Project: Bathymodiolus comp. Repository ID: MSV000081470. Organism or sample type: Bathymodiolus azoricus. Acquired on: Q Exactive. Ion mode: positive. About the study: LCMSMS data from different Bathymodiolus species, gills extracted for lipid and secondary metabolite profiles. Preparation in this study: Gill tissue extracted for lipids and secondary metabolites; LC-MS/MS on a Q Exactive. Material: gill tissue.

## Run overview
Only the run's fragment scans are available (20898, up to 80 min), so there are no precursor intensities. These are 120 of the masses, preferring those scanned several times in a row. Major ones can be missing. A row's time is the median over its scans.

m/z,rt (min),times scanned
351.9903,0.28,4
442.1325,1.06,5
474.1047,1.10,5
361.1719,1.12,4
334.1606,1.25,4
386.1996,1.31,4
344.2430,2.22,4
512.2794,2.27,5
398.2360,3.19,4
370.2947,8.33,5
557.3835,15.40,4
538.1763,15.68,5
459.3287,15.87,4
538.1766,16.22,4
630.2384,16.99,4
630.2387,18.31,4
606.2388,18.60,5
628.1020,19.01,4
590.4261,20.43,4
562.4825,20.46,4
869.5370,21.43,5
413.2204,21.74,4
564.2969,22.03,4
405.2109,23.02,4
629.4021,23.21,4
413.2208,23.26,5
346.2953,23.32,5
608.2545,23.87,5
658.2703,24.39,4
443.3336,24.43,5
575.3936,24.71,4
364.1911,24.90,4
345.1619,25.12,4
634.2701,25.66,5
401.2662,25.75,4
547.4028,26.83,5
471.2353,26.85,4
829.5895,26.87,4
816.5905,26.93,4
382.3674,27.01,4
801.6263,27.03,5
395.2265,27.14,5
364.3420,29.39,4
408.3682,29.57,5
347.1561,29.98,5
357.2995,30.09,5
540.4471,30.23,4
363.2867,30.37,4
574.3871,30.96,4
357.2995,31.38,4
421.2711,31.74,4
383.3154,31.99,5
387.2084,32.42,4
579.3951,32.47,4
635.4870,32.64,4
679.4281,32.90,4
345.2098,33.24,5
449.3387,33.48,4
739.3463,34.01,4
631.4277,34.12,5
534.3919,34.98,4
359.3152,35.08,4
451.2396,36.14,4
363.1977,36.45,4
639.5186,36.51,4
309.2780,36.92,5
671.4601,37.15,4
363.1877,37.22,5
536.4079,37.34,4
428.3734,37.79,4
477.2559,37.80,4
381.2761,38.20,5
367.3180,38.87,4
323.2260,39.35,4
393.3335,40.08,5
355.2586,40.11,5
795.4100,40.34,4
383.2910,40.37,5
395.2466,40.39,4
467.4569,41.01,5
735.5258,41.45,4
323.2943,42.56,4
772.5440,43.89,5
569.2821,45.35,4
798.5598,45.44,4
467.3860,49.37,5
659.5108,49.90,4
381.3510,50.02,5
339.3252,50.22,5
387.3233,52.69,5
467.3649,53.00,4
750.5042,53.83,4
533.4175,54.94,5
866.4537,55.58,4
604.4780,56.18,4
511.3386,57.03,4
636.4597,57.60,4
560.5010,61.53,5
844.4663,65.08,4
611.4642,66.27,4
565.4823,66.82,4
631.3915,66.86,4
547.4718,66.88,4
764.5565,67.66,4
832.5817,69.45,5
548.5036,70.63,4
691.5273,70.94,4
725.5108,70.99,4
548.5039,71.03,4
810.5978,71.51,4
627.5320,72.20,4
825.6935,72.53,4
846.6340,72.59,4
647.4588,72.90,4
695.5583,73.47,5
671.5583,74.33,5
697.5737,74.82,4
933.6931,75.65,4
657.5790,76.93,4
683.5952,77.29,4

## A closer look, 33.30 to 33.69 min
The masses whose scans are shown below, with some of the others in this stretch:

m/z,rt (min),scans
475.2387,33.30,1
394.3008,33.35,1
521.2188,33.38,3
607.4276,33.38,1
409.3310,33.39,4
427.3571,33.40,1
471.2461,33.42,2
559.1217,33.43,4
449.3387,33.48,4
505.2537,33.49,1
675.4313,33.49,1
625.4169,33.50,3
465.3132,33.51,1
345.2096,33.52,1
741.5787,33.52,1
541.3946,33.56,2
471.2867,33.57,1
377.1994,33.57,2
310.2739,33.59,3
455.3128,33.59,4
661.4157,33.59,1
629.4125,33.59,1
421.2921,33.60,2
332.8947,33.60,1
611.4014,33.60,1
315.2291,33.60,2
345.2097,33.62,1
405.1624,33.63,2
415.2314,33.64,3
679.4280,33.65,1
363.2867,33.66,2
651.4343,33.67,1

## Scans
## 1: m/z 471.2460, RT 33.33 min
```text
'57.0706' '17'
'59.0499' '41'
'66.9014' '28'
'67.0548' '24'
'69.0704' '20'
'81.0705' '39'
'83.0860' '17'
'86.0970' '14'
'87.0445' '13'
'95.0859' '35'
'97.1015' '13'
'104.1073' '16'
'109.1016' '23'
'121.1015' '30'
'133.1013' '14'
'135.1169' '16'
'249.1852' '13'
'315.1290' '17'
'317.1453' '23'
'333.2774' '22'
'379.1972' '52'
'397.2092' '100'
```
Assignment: Fragments with one fitting formula: 135.1169 C10H15+, 133.1013 C10H13+, 121.1015 C9H13+, 109.1016 C8H13+, 104.1073 C5H14NO+, 97.1015 C7H13+, 95.0859 C7H11+, 87.0445 C4H7O2+, 86.0970 C5H12N+, 83.0860 C6H11+, 81.0705 C6H9+, 69.0704 C5H9+, 67.0548 C5H7+, 59.0499 C3H7O+, 57.0706 C4H9+. Often a marker: 104.1073 (choline); isomers are possible.

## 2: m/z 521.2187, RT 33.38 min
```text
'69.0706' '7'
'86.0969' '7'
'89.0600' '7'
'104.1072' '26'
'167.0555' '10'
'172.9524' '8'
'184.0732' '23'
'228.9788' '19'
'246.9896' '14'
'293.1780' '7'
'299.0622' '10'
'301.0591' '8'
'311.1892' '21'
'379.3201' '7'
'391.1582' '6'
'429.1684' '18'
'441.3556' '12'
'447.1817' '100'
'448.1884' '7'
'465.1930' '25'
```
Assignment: Fragments with one fitting formula: 104.1072 C5H14NO+, 89.0600 C4H9O2+, 86.0969 C5H12N+, 69.0706 C5H9+. Often a marker: 104.1072 (choline); isomers are possible.

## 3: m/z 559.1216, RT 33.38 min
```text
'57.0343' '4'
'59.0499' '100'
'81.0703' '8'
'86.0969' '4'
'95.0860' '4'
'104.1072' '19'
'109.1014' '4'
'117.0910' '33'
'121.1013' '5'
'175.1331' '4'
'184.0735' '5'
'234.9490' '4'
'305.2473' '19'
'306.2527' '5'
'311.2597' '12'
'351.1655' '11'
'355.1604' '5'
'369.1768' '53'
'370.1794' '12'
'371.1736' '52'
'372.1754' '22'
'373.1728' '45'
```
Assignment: Fragments with one fitting formula: 104.1072 C5H14NO+, 81.0703 C6H9+, 59.0499 C3H7O+. Often a marker: 104.1072 (choline); isomers are possible.

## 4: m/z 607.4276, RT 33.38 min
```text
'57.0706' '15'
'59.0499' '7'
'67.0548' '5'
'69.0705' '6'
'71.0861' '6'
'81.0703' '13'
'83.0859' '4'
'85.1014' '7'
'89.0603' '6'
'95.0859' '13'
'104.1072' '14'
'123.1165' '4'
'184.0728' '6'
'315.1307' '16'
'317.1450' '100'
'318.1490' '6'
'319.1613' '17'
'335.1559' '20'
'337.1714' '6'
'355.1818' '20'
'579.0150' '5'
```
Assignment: Fragments with one fitting formula: 104.1072 C5H14NO+, 95.0859 C7H11+, 89.0603 C4H9O2+, 85.1014 C6H13+, 81.0703 C6H9+, 71.0861 C5H11+, 69.0705 C5H9+, 59.0499 C3H7O+, 57.0706 C4H9+.

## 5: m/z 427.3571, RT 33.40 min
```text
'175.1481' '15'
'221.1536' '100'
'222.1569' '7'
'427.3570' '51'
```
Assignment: C29H47O2+; most likely C29H46O2 as [M+H]+. No structure assigned.
Assigned peaks: 427.3570 C29H47O2+ (precursor); 221.1536 C14H21O2+; 175.1481 C13H19+

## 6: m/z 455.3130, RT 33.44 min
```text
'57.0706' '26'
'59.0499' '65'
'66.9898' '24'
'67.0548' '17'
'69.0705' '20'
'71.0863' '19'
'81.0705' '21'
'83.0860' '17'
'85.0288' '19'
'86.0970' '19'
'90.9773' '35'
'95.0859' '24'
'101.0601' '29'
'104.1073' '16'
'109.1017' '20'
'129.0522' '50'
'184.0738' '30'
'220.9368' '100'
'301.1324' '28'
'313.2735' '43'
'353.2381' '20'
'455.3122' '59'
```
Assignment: Fragments with one fitting formula: 109.1017 C8H13+, 104.1073 C5H14NO+, 101.0601 C5H9O2+, 95.0859 C7H11+, 86.0970 C5H12N+, 85.0288 C4H5O2+, 83.0860 C6H11+, 81.0705 C6H9+, 71.0863 C5H11+, 69.0705 C5H9+, 67.0548 C5H7+, 59.0499 C3H7O+, 57.0706 C4H9+. Often a marker: 104.1073 (choline); isomers are possible.

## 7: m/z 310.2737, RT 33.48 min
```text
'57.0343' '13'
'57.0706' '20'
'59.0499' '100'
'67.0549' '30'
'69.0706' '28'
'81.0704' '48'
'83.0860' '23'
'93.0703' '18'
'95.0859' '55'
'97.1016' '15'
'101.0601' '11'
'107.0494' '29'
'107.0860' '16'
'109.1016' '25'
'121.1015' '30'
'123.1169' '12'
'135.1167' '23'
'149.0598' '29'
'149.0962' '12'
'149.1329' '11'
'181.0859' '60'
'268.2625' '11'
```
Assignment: Tentatively the lipid FA 18:3 methyl ester (C19H32O2, [M+NH4]+).
Assigned peaks: 149.1329 C11H17+; 149.0962 C10H13O+; 135.1167 C10H15+; 123.1169 C9H15+; 121.1015 C9H13+; 109.1016 C8H13+; 107.0860 C8H11+; 107.0494 C7H7O+; 101.0601 C5H9O2+; 97.1016 C7H13+; 95.0859 C7H11+; 93.0703 C7H9+; 83.0860 C6H11+; 81.0704 C6H9+; 69.0706 C5H9+; 67.0549 C5H7+; 59.0499 C3H7O+; 57.0706 C4H9+; 57.0343 C3H5O+

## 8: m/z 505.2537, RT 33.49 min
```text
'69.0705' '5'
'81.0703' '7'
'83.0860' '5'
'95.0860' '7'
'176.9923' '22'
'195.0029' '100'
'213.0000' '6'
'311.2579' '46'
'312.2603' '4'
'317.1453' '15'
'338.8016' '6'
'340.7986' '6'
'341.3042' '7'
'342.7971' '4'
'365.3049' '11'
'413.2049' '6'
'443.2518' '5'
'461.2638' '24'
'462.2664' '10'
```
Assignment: C22H43NaO9P+; most likely C22H43O9P as [M+Na]+. No structure assigned. Class: Glycerophospholipids.
Assigned peaks: 461.2638 C21H43NaO7P+ (CO2 lost); 365.3049 C21H42NaO3+; 311.2579 C19H35O3+; 195.0029 C3H9NaO6P+; 176.9923 C3H7NaO5P+; 95.0860 C7H11+; 83.0860 C6H11+; 81.0703 C6H9+; 69.0705 C5H9+

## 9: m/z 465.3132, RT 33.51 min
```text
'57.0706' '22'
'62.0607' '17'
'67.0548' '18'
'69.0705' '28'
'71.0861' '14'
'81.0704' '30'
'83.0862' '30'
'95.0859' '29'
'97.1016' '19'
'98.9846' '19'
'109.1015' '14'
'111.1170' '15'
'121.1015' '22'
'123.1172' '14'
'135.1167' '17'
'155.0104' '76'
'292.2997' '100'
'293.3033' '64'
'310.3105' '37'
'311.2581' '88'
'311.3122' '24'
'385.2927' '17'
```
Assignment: Fragments with one fitting formula: 135.1167 C10H15+, 123.1172 C9H15+, 121.1015 C9H13+, 111.1170 C8H15+, 109.1015 C8H13+, 97.1016 C7H13+, 95.0859 C7H11+, 83.0862 C6H11+, 81.0704 C6H9+, 71.0861 C5H11+, 69.0705 C5H9+, 67.0548 C5H7+, 62.0607 C2H8NO+, 57.0706 C4H9+.

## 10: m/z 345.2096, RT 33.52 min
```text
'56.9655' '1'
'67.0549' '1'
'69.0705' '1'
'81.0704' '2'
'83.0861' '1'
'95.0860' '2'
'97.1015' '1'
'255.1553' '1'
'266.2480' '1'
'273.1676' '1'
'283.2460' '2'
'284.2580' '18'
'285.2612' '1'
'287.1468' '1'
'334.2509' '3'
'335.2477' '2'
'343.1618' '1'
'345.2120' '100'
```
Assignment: Fragments with one fitting formula: 95.0860 C7H11+, 83.0861 C6H11+, 81.0704 C6H9+, 69.0705 C5H9+.

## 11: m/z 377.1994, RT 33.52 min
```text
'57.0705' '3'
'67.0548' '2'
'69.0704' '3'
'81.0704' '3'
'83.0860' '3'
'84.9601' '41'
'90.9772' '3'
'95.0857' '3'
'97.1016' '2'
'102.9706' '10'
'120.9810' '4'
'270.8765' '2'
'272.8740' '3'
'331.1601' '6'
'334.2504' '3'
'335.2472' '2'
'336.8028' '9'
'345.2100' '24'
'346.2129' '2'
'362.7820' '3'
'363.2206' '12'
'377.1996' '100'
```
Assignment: Fragments with one fitting formula: 97.1016 C7H13+, 95.0857 C7H11+, 83.0860 C6H11+, 81.0704 C6H9+, 69.0704 C5H9+, 57.0705 C4H9+.

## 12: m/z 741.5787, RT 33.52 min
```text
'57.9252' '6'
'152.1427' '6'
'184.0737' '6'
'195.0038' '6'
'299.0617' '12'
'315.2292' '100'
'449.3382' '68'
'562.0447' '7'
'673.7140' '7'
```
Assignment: Formula candidates: C45H77N2O6+ 0.13.

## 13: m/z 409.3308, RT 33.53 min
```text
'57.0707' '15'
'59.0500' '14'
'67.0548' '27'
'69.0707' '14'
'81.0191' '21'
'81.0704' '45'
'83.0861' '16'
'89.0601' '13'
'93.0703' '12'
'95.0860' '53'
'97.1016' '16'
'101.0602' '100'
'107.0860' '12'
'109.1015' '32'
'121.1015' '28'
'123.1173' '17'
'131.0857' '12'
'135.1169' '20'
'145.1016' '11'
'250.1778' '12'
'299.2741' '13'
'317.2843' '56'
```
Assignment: C25H45O4+; most likely C25H44O4 as [M+H]+. No structure assigned.
Assigned peaks: 317.2843 C22H37O+ (C3H8O3 lost); 299.2741 C22H35+; 145.1016 C11H13+; 135.1169 C10H15+; 131.0857 C10H11+; 123.1173 C9H15+; 121.1015 C9H13+; 109.1015 C8H13+; 107.0860 C8H11+; 101.0602 C5H9O2+; 97.1016 C7H13+; 95.0860 C7H11+; 93.0703 C7H9+; 83.0861 C6H11+; 81.0704 C6H9+; 69.0707 C5H9+; 67.0548 C5H7+; 59.0500 C3H7O+; 57.0707 C4H9+

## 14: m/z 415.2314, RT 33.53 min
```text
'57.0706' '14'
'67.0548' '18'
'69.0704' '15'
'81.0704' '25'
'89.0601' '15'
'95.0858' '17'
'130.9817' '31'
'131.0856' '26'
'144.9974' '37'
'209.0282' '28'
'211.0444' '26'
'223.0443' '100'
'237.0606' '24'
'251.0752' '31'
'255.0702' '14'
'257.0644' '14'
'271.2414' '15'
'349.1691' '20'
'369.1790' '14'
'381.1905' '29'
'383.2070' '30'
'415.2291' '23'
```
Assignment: Mass differences fit CH4O to 383.2070. Fragments with one fitting formula: 131.0856 C10H11+, 95.0858 C7H11+, 89.0601 C4H9O2+, 81.0704 C6H9+, 69.0704 C5H9+, 67.0548 C5H7+, 57.0706 C4H9+.

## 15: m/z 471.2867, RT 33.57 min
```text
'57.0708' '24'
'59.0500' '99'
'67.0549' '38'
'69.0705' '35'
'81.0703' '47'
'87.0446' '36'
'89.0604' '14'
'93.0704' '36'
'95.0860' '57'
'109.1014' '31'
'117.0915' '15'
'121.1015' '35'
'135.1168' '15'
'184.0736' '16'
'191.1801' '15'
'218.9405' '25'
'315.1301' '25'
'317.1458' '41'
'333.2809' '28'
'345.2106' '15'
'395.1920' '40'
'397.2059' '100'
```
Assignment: Fragments with one fitting formula: 135.1168 C10H15+, 121.1015 C9H13+, 117.0915 C6H13O2+, 109.1014 C8H13+, 95.0860 C7H11+, 93.0704 C7H9+, 89.0604 C4H9O2+, 87.0446 C4H7O2+, 81.0703 C6H9+, 69.0705 C5H9+, 67.0549 C5H7+, 59.0500 C3H7O+.

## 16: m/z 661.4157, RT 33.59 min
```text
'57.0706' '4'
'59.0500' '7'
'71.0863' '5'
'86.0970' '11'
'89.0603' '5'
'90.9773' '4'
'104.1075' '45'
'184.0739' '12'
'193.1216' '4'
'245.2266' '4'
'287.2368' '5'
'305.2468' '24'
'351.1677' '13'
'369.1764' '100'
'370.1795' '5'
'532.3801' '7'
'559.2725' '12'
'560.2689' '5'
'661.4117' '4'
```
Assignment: Fragments with one fitting formula: 104.1075 C5H14NO+, 86.0970 C5H12N+, 59.0500 C3H7O+. Often a marker: 104.1075 (choline); isomers are possible.

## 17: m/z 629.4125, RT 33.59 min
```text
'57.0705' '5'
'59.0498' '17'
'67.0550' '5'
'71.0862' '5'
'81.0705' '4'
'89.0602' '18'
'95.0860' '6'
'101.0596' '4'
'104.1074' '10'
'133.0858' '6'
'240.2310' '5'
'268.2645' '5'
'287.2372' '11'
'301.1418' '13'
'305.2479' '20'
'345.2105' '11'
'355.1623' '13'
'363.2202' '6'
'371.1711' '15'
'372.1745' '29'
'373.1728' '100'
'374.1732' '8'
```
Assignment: Fragments with one fitting formula: 104.1074 C5H14NO+, 95.0860 C7H11+, 89.0602 C4H9O2+, 67.0550 C5H7+, 59.0498 C3H7O+. Often a marker: 89.0602 (polyethylene glycol unit); isomers are possible.

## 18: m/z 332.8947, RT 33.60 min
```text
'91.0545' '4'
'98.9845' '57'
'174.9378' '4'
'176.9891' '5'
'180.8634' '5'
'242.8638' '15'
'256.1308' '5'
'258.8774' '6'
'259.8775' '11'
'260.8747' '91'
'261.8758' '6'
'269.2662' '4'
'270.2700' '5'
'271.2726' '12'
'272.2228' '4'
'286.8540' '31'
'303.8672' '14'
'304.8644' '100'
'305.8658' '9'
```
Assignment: Reads as inorganic or metal-containing ion.

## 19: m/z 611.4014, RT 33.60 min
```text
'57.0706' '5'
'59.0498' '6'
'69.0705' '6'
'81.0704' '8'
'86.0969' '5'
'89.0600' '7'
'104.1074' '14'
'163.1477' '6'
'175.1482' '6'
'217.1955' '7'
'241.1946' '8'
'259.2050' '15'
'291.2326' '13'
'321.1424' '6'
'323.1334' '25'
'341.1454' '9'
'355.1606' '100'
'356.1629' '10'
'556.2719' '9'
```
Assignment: Fragments with one fitting formula: 104.1074 C5H14NO+, 89.0600 C4H9O2+, 86.0969 C5H12N+, 81.0704 C6H9+, 69.0705 C5H9+, 59.0498 C3H7O+, 57.0706 C4H9+.

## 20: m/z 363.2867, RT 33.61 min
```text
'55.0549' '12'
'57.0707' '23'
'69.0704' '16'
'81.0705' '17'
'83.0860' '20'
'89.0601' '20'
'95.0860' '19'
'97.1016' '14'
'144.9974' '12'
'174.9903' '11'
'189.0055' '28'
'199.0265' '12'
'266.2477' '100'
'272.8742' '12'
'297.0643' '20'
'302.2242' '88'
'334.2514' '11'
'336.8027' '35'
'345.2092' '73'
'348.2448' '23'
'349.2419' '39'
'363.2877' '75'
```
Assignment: Fragments with one fitting formula: 97.1016 C7H13+, 95.0860 C7H11+, 89.0601 C4H9O2+, 83.0860 C6H11+, 81.0705 C6H9+, 69.0704 C5H9+, 57.0707 C4H9+, 55.0549 C4H7+. Often a marker: 89.0601 (polyethylene glycol unit); isomers are possible.

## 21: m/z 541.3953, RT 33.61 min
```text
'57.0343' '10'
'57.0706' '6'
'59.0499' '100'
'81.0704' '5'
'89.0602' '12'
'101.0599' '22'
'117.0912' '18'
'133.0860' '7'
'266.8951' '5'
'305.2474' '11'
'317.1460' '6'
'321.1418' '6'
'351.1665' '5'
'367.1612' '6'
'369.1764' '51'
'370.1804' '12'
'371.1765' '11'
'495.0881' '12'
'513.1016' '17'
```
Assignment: [M+H]+ of C27H56O10; best candidate, uncertain: PPG (9), CC(O)COC(C)COC(C)COC(C)COC(C)COC(C)COC(C)COC(C)COC(C)CO. Class: Organooxygen compounds. A better scan would help confirm this.
Assigned peaks: 317.1460 C11H25O10+; 133.0860 C6H13O3+; 117.0912 C6H13O2+; 101.0599 C5H9O2+; 89.0602 C4H9O2+; 81.0704 C6H9+; 59.0499 C3H7O+; 57.0706 C4H9+; 57.0343 C3H5O+
Possible structures for C27H56O10 [M+H]+ (probability): PPG (9), CC(O)COC(C)COC(C)COC(C)COC(C)COC(C)COC(C)COC(C)COC(C)CO, p=0.69; not listed, p=0.31

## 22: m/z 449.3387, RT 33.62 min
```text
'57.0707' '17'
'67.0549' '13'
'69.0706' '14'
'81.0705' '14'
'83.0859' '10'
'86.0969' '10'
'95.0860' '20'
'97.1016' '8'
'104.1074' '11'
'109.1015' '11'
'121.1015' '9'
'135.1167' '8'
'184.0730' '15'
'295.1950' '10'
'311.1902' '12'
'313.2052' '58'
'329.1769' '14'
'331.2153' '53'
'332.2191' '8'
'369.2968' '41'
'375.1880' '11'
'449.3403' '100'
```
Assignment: This mass peaks at the same time as that of scan 5, and together they fit one molecule, C29H46O2, as [M+H]+ there and [M+Na]+ here. Without that clue: Fragments with one fitting formula: 135.1167 C10H15+, 121.1015 C9H13+, 109.1015 C8H13+, 104.1074 C5H14NO+, 97.1016 C7H13+, 95.0860 C7H11+, 86.0969 C5H12N+, 83.0859 C6H11+, 81.0705 C6H9+, 69.0706 C5H9+, 67.0549 C5H7+, 57.0707 C4H9+. Often a marker: 104.1074 (choline); isomers are possible.

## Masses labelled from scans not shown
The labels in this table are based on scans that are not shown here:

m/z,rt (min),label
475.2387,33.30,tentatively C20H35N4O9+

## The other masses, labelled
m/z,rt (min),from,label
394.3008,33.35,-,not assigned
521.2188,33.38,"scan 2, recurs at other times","not assigned (perhaps background, or a peak's tail)"
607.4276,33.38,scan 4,not assigned
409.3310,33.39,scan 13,probably C25H44O4 [M+H]+
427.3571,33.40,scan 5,probably C29H46O2 [M+H]+
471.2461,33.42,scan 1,not assigned
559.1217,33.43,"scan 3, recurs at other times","not assigned (perhaps background, or a peak's tail)"
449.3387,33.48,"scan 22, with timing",probably [M+Na]+ of the molecule that gives 427.3571 (C29H46O2)
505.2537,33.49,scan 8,probably C22H43O9P [M+Na]+
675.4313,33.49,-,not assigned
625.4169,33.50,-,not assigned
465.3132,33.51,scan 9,not assigned
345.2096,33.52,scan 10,not assigned
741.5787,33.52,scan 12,not assigned
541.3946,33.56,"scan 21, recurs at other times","tentatively PPG (9), C27H56O10 [M+H]+, usually a lab contaminant (perhaps background, or a peak's tail)"
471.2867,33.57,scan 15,not assigned
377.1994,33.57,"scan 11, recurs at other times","not assigned (perhaps background, or a peak's tail)"
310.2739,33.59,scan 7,"tentatively FA 18:3 methyl ester, C19H32O2 [M+NH4]+"
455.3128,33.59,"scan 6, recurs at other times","not assigned (perhaps background, or a peak's tail)"
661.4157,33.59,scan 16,not assigned
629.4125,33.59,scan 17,not assigned
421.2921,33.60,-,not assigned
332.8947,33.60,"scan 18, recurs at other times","probably an inorganic or metal-containing ion (perhaps background, or a peak's tail)"
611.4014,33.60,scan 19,not assigned
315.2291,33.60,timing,probably [M+Na]+ of the molecule that gives 310.2739 (tentatively FA 18:3 methyl ester)
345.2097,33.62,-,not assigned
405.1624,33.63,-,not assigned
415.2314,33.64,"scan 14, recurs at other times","not assigned (perhaps background, or a peak's tail)"
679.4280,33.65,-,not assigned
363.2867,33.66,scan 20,not assigned
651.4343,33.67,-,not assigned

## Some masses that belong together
- At 33.40 min, 2 masses probably come from one molecule, C29H46O2: 427.3571 [M+H]+ and 449.3387 [M+Na]+.
- At 33.59 min, 2 masses probably come from one molecule, tentatively FA 18:3 methyl ester (C19H32O2): 310.2739 [M+NH4]+ and 315.2291 [M+Na]+.